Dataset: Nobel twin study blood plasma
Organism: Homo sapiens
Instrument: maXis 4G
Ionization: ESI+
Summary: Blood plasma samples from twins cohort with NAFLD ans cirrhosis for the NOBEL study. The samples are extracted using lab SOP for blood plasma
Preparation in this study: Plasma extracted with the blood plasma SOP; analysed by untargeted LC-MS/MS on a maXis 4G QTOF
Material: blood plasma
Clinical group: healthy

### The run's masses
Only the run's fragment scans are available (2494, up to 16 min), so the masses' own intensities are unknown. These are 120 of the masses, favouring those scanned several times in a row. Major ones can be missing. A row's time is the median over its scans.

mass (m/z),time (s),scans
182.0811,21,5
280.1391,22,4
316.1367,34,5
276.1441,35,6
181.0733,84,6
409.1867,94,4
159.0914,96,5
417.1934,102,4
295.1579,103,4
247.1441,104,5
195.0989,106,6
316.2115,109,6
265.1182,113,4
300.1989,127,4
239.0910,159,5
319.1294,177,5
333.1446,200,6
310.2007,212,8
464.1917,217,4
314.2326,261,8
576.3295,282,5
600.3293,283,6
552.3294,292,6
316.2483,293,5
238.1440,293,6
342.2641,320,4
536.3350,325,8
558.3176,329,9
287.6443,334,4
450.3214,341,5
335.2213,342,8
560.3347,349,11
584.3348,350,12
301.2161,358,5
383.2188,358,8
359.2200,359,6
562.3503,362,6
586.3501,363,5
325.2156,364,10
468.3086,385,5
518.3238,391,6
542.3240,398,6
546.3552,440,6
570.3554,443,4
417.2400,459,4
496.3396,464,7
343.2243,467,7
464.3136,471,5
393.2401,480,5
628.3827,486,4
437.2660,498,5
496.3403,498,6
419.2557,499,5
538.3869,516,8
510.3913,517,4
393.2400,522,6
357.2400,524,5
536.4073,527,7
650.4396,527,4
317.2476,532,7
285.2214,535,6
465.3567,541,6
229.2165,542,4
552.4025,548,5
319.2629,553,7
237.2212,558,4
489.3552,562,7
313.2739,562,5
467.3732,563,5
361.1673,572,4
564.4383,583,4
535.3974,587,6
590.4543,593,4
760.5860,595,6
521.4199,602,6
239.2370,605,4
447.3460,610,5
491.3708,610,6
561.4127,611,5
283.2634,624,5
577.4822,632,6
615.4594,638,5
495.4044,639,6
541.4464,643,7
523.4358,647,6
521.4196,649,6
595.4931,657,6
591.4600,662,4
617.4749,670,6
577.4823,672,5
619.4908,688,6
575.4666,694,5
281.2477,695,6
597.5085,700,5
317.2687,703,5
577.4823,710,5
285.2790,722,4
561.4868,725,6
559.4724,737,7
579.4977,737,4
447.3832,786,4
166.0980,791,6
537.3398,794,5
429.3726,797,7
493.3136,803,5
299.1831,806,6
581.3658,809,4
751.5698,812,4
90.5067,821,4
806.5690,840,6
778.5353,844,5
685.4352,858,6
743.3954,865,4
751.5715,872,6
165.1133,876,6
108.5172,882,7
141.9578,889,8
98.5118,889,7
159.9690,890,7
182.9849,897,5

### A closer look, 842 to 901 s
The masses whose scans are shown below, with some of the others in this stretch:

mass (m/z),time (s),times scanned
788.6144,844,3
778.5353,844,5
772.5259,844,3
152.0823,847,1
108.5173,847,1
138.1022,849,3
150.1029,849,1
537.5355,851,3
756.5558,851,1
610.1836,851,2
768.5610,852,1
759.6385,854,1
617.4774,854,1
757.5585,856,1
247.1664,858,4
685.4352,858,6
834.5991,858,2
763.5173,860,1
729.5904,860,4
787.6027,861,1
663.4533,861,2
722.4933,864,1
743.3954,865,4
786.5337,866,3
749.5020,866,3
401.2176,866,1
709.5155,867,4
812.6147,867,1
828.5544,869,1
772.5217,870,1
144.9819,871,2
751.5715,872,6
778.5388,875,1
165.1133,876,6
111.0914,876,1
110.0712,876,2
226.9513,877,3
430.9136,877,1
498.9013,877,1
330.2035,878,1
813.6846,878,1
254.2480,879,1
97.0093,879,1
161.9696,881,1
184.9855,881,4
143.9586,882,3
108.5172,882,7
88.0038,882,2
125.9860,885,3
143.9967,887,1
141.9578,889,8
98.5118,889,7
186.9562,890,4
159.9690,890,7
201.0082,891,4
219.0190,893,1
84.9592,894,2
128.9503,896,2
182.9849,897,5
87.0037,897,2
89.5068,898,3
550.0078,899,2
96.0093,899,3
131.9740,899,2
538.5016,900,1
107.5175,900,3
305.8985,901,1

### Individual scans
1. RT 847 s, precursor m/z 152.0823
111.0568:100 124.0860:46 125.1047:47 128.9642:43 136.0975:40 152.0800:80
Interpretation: Tentative composition C7H10N3O+. This scan alone may not settle the call.

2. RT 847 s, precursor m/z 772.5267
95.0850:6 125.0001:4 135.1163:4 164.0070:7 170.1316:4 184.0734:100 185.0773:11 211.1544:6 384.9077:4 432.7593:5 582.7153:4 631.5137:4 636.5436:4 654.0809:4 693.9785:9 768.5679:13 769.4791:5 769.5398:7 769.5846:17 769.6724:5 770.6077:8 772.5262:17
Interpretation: Tentative composition C45H75NO7P+. Likely class: Glycerophospholipids.
Possible structures for C45H74NO7P [M+H]+ (probability): 0.20 NCCOP(=O)(O)OCC(COC(=O)CCCCCCCC1CC2C1C1C3C4CCC4C3C21)OCCCCCCCCC1CCC2C(C1)C1C3CCC3C21 | 0.04 NCCOP(=O)(O)OCC(COC(=O)CCCCCCCC1CCC2C(C1)C1C3CCC3C21)OCCCCCCCCC1CCC2C(C1)C1C3C=CC3C21 (in silico) | 0.76 none of these
Peak formulas, by exact mass: 95.0850 C7H11+ | 125.0001 C2H6O4P+ | 184.0734 C5H15NO4P+ | 772.5262 C45H75NO7P+ (precursor)

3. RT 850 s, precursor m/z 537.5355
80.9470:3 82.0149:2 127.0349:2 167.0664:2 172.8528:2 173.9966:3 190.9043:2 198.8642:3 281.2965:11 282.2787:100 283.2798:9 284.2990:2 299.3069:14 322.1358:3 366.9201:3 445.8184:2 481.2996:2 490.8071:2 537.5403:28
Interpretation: [M+H]+ of C34H68N2O2; a weak lead is N-[2-(hexadecanoylamino)ethyl]hexadecanamide, CCCCCCCCCCCCCCCC(=O)NCCNC(=O)CCCCCCCCCCCCCCC or something close to it. Likely class: Fatty Acyls.
Peak formulas, by exact mass: 282.2787 C18H36NO+ | 537.5403 C34H69N2O2+ (precursor)

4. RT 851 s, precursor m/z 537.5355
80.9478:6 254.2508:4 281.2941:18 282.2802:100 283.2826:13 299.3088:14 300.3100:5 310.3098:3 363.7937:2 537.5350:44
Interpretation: Tentative composition C34H69N2O2+. This scan alone may not settle the call.

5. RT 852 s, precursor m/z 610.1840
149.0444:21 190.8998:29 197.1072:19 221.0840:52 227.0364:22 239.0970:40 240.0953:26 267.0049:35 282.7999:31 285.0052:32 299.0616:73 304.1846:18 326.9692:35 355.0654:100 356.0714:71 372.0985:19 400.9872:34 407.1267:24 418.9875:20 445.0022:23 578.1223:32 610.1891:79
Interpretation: Likely siloxane background ion. This scan alone may not settle the call.

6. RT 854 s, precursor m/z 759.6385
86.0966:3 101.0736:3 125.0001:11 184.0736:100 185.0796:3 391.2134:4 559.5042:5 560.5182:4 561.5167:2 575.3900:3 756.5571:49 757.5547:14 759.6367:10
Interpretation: SM 38:1;O2, C43H87N2O6P, [M+H]+; sphingomyelin by its class-specific fragments. Only the total of carbons and double bonds is known.
Peak formulas, by exact mass: 125.0001 C2H6O4P+ | 184.0736 C5H15NO4P+ | 759.6367 C43H88N2O6P+ (precursor)

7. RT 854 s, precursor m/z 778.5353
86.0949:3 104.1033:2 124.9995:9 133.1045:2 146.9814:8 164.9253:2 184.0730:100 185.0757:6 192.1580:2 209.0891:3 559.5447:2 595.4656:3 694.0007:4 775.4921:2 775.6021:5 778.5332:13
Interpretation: Tentative composition C42H78NNaO8P+. Likely class: Glycerophospholipids.
Peak formulas, by exact mass: 146.9814 C2H5NaO4P+ | 778.5332 C42H78NNaO8P+ (precursor)

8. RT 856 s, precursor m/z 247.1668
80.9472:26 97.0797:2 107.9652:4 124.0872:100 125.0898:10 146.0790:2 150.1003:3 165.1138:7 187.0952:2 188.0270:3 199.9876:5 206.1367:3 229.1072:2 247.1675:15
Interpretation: Ion formula C12H19N6+; adduct and structure open. This scan alone may not settle the call.
Peak formulas, by exact mass: 124.0872 C6H10N3+ | 165.1138 C8H13N4+ loss of C4H6N2 | 247.1675 C12H19N6+ (precursor)

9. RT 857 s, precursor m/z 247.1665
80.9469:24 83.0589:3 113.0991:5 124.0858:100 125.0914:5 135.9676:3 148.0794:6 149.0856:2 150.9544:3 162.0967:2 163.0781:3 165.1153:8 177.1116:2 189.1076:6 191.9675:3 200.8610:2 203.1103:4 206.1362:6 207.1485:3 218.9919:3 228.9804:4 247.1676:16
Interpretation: Ion formula C12H19N6+; adduct and structure open. This scan alone may not settle the call.
Peak formulas, by exact mass: 124.0858 C6H10N3+ | 247.1676 C12H19N6+ (precursor)

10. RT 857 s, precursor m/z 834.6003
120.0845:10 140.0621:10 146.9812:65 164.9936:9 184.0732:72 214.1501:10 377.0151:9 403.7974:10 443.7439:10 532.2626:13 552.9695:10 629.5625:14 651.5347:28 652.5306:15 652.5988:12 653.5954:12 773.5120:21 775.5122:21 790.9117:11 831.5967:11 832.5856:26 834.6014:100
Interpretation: Likely formula C48H84NO8P ([M+H]+, ion C48H85NO8P+).

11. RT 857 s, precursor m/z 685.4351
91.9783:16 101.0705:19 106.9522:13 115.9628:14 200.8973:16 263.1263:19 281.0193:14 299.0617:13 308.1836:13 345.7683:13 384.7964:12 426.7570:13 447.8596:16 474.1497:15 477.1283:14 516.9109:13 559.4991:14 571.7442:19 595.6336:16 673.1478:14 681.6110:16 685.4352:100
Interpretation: Ion formula C42H63NaO4P+; adduct and structure open. Another ion of the same compound would help confirm this. Much of the strong signal is not assigned to this ion.

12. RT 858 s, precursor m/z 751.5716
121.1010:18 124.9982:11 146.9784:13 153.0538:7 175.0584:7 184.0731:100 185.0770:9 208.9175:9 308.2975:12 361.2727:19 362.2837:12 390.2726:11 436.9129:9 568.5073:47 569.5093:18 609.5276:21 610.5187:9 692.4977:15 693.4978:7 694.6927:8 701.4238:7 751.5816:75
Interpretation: Tentative composition C41H81N2NaO6P+. Likely class: Sphingolipids.
Peak formulas, by exact mass: 121.1010 C9H13+ | 124.9982 C4HN2O3+ | 153.0538 C8H9O3+ | 362.2837 C26H36N+ | 390.2726 C18H42NNaO4P+ | 568.5073 C38H66NO2+ | 610.5187 C40H68NO3+ | 692.4977 C38H72NNaO6P+ loss of C3H9N

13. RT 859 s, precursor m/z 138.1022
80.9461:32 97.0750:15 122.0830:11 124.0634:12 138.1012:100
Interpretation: Tentative composition C7H12N3+. This scan alone may not settle the call.

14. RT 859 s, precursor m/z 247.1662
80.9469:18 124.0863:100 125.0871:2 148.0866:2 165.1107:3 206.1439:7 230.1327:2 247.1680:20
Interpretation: Tentative composition C12H19N6+. This scan alone may not settle the call.
Peak formulas, by exact mass: 124.0863 C6H10N3+ | 247.1680 C12H19N6+ (precursor)

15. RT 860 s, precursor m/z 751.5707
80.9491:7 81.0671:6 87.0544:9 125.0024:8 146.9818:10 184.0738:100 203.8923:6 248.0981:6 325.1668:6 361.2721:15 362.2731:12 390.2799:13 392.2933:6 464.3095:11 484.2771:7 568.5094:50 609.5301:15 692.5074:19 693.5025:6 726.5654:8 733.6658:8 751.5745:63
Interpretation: Tentative composition C41H81N2NaO6P+. This scan alone may not settle the call.
Peak formulas, by exact mass: 87.0544 C3H7N2O+ | 146.9818 C2H5NaO4P+ | 361.2721 C23H37O3+ | 392.2933 C27H38NO+ | 464.3095 C21H48NNaO6P+ | 751.5745 C41H81N2NaO6P+ (precursor)

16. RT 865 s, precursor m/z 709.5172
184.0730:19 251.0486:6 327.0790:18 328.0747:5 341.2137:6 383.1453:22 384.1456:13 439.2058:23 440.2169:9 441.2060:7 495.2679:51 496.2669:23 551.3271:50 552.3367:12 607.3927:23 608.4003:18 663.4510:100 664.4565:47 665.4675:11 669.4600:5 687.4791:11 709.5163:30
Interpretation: Tentative composition C41H74O7P+. Another ion of the same compound would help confirm this. Much of the strong signal is not assigned to this ion.

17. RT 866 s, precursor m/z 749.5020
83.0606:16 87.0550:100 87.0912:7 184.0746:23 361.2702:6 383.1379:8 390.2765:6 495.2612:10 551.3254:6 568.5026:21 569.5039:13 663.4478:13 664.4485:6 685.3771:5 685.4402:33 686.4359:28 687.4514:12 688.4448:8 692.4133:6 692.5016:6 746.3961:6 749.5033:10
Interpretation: Small ions: 87.0912 C4H11N2+, 87.0550 C3H7N2O+, 83.0606 C4H7N2+.

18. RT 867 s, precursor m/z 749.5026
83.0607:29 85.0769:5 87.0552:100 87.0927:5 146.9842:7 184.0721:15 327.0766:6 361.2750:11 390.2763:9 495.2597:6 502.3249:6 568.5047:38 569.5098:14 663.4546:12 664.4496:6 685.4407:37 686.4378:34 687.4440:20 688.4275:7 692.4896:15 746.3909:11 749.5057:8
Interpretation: Small ions: 87.0552 C3H7N2O+, 83.0607 C4H7N2+.

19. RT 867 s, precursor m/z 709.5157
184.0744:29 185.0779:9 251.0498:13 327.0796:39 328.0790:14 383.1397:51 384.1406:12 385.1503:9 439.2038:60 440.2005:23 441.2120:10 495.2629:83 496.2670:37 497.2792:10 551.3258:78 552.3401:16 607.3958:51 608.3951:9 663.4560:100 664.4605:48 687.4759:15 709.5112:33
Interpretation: Tentative composition C41H74O7P+. Another ion of the same compound would help confirm this. Much of the strong signal is not assigned to this ion.

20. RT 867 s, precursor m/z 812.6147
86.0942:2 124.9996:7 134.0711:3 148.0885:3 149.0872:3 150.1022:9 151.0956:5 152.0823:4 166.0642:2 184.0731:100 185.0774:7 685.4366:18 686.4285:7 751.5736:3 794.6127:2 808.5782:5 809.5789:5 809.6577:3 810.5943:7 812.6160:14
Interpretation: phosphatidylcholine; PC 38:3; C46H86NO8P; [M+H]+. Only the total of carbons and double bonds is known.
Peak formulas, by exact mass: 124.9996 C2H6O4P+ | 151.0956 C6H15O4+ | 184.0731 C5H15NO4P+ | 812.6160 C46H87NO8P+ (precursor)

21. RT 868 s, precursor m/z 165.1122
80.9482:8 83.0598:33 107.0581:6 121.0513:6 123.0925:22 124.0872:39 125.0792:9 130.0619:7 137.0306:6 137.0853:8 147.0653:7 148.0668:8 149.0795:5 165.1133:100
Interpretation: The ion at 83.0598 would be the monomer if this is a proton-bound dimer. Small ions: 83.0598 C4H7N2+.

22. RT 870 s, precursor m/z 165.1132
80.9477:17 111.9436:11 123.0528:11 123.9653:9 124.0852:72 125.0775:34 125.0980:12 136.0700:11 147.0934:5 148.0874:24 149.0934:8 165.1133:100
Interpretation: Ion formula C8H13N4+; adduct and structure open. This scan alone may not settle the call.

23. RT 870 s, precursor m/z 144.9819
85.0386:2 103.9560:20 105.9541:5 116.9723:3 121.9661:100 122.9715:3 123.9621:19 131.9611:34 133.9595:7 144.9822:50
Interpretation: Likely inorganic or metal-containing ion.

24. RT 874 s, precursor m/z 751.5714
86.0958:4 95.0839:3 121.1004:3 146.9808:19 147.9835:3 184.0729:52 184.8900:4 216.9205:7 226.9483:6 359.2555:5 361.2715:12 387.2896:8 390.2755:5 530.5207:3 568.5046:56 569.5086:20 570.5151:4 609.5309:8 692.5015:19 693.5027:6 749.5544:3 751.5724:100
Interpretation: Tentative composition C41H81N2NaO6P+.
Peak formulas, by exact mass: 86.0958 C5H12N+ | 121.1004 C9H13+ | 359.2555 C21H36NaO3+ | 361.2715 C21H38NaO3+ | 568.5046 C36H67NNaO2+ | 751.5724 C41H81N2NaO6P+ (precursor)

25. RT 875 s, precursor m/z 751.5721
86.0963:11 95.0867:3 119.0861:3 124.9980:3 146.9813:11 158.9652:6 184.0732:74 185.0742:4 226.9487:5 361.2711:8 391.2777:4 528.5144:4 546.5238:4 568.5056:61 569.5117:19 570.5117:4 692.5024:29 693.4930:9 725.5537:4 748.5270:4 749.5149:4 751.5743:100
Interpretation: Tentative composition C41H81N2NaO6P+.
Peak formulas, by exact mass: 86.0963 C5H12N+ | 124.9980 C4HN2O3+ | 146.9813 C2H5NaO4P+ | 361.2711 C21H38NaO3+ | 528.5144 C36H66NO+ | 546.5238 C36H68NO2+ | 568.5056 C36H67NNaO2+ | 693.4930 C37H71N2NaO6P+ loss of C4H10 | 725.5537 C39H79N2NaO6P+ loss of C2H2 | 751.5743 C41H81N2NaO6P+ (precursor)

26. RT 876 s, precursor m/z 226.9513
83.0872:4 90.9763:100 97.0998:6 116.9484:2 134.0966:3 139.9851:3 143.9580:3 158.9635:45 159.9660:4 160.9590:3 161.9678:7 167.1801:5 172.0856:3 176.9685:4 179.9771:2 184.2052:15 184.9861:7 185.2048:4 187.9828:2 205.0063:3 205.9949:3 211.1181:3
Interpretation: Likely salt cluster ion.

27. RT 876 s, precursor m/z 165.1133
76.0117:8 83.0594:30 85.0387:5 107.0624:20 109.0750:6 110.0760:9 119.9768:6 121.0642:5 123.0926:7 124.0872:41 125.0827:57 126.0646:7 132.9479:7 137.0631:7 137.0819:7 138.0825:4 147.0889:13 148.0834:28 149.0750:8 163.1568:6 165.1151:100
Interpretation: The ion at 83.0594 would be the monomer if this is a proton-bound dimer. Losses from the precursor: C2H4 to 137.0819. Small ions: 137.0819 C6H9N4+, 124.0872 C6H10N3+, 121.0642 C8H9O+.

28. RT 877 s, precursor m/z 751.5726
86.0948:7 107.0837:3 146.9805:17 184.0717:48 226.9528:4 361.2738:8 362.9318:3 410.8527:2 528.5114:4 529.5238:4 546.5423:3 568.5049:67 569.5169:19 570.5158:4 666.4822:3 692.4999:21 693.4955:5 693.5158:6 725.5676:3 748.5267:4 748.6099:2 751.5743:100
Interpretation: Tentative composition C41H81N2NaO6P+.
Peak formulas, by exact mass: 568.5049 C36H67NNaO2+ | 666.4822 C36H70NNaO6P+ loss of C5H11N | 751.5743 C41H81N2NaO6P+ (precursor)

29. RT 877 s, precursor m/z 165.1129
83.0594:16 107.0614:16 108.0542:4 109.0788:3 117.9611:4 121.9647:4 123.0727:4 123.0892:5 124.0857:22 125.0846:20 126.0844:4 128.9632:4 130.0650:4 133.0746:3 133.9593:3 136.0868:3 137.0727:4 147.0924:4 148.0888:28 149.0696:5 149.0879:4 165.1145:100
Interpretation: Tentative composition C8H13N4+. This scan alone may not settle the call.

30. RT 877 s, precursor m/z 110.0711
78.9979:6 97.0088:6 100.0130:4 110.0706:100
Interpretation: Tentative composition C5H8N3+. This scan alone may not settle the call.

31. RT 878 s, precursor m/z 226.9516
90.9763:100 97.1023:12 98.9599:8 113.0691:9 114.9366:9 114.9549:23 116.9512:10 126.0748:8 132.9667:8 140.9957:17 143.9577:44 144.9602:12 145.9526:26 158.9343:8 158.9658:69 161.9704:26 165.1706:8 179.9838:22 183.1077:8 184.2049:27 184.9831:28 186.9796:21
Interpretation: Likely salt cluster ion.

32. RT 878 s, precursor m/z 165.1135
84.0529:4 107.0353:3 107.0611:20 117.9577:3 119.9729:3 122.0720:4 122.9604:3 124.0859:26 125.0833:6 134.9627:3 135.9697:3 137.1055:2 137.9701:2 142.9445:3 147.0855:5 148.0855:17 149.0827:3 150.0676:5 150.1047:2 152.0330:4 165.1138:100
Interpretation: Ion formula C8H13N4+; adduct and structure open. This scan alone may not settle the call.

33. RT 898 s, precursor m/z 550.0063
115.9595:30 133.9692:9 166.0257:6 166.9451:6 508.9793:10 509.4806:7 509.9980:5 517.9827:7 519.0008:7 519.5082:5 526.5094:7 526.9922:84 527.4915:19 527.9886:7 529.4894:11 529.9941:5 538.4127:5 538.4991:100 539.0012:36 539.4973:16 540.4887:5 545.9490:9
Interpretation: Likely inorganic or metal-containing ion. This scan alone may not settle the call.

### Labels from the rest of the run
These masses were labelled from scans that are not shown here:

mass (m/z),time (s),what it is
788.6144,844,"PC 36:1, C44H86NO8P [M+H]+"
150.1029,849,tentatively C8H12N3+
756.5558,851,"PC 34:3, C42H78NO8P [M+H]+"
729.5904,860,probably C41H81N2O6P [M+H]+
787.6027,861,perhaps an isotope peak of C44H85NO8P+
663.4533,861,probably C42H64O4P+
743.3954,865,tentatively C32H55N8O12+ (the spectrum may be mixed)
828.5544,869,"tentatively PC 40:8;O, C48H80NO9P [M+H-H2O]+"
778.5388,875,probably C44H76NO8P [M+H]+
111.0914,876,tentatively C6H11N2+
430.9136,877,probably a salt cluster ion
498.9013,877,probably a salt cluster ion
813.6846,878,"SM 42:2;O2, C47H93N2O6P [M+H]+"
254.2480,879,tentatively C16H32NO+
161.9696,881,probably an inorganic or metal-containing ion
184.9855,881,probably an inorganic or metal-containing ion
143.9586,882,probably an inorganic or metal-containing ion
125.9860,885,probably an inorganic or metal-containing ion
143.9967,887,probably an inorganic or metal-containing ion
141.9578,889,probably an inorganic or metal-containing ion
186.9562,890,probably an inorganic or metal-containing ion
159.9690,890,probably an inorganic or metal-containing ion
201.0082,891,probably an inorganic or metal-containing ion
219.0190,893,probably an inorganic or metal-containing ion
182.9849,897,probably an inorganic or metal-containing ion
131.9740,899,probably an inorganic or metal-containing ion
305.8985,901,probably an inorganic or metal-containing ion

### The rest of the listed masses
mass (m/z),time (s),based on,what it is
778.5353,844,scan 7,tentatively C42H78NNaO8P+
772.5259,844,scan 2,tentatively C45H75NO7P+
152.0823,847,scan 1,tentatively C7H10N3O+
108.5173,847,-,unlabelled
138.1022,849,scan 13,tentatively C7H12N3+
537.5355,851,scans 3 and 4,"tentatively N-[2-(hexadecanoylamino)ethyl]hexadecanamide or an isomer, C34H68N2O2 [M+H]+, usually a lab contaminant"
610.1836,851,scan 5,probably a siloxane background ion
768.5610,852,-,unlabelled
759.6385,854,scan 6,"SM 38:1;O2, C43H87N2O6P [M+H]+"
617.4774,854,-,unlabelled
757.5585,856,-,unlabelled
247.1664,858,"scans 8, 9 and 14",probably C12H19N6+
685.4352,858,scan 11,probably C42H63NaO4P+ (the spectrum may be mixed)
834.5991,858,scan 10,probably C48H84NO8P [M+H]+
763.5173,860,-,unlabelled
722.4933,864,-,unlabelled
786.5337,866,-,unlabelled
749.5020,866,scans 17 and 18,unlabelled
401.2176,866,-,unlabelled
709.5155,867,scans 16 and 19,tentatively C41H74O7P+ (the spectrum may be mixed)
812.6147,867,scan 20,"PC 38:3, C46H86NO8P [M+H]+"
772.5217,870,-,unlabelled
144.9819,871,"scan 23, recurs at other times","probably an inorganic or metal-containing ion (perhaps background, or a peak's tail)"
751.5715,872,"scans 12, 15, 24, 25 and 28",tentatively C41H81N2NaO6P+
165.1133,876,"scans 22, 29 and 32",probably C8H13N4+
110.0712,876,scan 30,tentatively C5H8N3+
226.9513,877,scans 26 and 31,probably a salt cluster ion
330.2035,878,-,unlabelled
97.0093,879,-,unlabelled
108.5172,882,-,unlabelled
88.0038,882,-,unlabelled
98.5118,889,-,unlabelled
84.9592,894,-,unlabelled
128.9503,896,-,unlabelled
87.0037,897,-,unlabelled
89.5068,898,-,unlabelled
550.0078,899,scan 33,probably an inorganic or metal-containing ion
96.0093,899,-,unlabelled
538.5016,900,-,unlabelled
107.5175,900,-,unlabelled